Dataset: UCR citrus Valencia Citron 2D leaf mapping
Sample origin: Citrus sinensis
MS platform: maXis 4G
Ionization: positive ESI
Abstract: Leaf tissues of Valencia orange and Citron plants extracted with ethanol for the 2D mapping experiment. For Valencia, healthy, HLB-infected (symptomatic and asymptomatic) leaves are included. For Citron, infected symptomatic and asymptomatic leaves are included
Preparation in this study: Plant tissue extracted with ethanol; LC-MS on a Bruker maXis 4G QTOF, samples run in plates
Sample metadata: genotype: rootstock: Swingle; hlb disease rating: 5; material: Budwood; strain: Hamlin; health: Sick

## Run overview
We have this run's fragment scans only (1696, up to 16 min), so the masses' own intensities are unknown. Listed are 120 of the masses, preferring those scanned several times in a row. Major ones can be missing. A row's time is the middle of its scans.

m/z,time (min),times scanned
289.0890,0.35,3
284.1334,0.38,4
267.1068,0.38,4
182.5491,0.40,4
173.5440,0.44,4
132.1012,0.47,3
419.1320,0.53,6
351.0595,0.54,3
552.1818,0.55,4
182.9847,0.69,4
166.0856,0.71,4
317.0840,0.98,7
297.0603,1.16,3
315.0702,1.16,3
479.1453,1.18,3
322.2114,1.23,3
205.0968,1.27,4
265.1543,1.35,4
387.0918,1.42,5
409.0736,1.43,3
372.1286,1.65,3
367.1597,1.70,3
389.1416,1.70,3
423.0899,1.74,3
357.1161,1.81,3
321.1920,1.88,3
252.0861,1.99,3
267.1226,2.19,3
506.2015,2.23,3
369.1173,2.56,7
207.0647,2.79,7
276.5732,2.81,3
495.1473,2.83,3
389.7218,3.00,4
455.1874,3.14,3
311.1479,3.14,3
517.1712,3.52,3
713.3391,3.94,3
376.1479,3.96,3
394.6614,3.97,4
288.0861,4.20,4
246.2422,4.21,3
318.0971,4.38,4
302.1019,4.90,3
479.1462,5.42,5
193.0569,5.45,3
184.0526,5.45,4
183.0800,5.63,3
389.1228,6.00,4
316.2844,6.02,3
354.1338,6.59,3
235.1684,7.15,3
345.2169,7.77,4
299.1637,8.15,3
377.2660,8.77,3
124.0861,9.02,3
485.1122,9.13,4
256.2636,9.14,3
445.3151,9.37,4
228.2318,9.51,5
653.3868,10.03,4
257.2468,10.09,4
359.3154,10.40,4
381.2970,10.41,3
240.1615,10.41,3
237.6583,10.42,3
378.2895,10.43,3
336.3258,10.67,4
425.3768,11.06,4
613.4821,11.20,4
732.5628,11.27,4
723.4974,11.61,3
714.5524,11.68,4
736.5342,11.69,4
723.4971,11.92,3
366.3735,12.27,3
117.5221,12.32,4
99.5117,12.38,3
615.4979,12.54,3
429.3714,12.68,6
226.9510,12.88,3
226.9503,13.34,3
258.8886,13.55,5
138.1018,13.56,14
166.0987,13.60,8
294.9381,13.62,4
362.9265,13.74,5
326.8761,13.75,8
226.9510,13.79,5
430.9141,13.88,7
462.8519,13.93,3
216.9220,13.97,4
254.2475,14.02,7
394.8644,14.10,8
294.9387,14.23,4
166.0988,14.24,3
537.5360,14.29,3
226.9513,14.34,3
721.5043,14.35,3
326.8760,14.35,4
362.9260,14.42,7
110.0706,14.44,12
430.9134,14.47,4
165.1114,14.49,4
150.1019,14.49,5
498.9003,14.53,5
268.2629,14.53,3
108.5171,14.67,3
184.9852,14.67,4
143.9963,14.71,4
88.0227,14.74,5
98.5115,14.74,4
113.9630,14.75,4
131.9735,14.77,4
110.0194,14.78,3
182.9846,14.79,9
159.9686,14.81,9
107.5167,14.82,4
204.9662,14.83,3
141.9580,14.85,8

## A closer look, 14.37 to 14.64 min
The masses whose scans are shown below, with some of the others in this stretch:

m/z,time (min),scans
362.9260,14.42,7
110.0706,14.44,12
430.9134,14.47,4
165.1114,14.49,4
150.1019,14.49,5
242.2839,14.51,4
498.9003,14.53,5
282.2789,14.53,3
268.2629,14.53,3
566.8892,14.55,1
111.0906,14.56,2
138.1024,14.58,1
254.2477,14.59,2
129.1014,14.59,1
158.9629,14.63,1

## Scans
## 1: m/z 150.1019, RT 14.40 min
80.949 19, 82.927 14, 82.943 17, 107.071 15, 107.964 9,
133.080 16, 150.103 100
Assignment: Tentative composition C8H12N3+. This scan alone may not settle the call.

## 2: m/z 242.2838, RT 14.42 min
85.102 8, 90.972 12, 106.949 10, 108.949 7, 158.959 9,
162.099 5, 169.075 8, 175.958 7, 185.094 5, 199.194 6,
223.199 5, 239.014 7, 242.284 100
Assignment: Tentative composition C16H36N+.

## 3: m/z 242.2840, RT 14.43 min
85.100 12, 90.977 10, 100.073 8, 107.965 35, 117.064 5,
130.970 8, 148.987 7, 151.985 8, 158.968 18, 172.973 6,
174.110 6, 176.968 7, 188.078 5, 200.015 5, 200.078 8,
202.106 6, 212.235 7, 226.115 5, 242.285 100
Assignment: Tentative composition C16H36N+.

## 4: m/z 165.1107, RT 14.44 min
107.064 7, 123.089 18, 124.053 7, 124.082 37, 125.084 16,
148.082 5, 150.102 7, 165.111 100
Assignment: Tentative composition C6H14N4Na+. This spectrum alone may not be enough to confirm it.

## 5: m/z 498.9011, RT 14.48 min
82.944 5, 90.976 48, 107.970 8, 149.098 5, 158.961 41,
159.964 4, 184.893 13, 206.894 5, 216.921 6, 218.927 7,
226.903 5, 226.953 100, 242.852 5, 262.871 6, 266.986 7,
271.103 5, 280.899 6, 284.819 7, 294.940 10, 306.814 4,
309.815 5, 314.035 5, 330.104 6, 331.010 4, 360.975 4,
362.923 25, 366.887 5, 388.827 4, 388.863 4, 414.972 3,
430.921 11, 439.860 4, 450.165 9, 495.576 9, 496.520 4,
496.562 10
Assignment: Likely salt cluster ion.

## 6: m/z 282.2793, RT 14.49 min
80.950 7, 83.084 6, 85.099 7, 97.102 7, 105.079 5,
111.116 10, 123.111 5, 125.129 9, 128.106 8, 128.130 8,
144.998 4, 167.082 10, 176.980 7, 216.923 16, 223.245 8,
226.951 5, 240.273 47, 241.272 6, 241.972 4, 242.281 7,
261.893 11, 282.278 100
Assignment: Tentative composition C18H36NO+.

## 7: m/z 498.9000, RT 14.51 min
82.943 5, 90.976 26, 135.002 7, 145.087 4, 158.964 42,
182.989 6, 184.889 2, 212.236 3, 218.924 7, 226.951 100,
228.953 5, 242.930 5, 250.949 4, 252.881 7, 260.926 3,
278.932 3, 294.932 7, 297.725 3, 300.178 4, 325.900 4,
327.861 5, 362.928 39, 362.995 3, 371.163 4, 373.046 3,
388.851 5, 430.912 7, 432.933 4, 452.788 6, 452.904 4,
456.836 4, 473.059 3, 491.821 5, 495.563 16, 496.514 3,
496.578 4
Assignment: Likely salt cluster ion.

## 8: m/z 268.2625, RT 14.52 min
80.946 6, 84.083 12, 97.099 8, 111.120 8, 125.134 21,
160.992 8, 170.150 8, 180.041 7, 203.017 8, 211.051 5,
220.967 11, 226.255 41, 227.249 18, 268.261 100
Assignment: Tentative composition C17H34NO+.

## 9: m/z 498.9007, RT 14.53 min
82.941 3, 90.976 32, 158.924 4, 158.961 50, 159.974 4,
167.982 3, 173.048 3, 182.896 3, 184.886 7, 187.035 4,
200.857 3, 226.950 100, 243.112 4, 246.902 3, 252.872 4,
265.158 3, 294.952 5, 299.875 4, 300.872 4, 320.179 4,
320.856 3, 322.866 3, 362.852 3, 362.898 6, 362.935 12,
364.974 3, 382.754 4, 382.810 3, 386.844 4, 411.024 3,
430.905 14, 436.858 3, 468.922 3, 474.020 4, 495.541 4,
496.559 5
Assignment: Likely salt cluster ion. This scan alone may not settle the call.

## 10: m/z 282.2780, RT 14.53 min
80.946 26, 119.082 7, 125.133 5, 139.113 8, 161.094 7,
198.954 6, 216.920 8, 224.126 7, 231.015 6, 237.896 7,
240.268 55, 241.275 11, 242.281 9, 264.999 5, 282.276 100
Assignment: Tentative composition C18H36NO+. This scan alone may not settle the call.

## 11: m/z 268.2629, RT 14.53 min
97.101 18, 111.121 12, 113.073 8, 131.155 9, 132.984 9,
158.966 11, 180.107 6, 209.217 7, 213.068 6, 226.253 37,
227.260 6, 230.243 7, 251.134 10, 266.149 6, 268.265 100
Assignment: The ion is C17H34NO+. This scan alone may not settle the call.

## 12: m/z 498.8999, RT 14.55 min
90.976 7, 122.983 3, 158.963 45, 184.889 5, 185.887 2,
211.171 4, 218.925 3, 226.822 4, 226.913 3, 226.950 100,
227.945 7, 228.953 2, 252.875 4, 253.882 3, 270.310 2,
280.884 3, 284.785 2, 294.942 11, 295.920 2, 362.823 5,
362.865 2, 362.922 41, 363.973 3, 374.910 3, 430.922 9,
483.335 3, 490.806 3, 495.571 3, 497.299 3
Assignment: Likely salt cluster ion.

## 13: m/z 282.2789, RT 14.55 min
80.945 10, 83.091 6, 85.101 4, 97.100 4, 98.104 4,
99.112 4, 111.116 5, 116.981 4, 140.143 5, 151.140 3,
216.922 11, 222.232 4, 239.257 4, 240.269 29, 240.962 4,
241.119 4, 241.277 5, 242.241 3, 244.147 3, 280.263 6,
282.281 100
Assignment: The ion is C18H36NO+. This scan alone may not settle the call.

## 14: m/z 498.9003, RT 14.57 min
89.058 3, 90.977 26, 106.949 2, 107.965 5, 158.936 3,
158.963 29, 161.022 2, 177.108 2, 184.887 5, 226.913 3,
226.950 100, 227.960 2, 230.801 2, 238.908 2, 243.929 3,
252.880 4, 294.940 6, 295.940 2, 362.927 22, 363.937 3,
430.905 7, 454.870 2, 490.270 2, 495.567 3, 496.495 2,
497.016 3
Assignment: Likely salt cluster ion.

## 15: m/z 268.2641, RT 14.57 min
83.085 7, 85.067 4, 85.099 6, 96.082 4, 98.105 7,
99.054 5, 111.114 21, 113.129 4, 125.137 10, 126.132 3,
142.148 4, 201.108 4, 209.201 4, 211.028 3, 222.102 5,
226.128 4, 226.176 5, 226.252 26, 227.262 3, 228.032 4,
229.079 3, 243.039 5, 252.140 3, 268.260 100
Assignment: Tentative composition C17H34NO+.

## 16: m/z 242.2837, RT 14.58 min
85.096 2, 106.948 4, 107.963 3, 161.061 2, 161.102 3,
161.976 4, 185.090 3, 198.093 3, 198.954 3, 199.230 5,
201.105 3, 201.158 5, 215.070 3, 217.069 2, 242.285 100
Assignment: Tentative composition C16H36N+.

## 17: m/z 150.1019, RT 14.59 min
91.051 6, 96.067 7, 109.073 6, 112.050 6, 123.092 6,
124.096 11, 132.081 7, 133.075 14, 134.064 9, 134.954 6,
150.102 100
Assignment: Tentative composition C8H12N3+. This scan alone may not settle the call.

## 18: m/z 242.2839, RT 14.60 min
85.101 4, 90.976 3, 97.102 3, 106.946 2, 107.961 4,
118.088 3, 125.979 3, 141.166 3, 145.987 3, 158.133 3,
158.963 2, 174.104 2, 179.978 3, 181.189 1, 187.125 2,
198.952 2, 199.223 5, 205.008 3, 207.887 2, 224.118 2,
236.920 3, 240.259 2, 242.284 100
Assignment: Tentative composition C16H36N+.

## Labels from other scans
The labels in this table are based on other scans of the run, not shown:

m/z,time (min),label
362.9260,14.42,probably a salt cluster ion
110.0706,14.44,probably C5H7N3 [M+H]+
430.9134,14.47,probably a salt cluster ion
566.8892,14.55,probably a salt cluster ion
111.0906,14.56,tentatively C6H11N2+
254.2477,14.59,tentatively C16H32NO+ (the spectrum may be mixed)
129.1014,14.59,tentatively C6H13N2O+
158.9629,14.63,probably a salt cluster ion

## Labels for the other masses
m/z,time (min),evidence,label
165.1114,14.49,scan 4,tentatively C6H14N4Na+
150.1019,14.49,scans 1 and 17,tentatively C8H12N3+
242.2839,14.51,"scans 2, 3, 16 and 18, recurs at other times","tentatively C16H36N+ (perhaps background, or a peak's tail)"
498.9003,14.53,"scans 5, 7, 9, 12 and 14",probably a salt cluster ion
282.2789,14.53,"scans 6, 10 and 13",tentatively C18H36NO+
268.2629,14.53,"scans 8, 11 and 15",tentatively C17H34NO+
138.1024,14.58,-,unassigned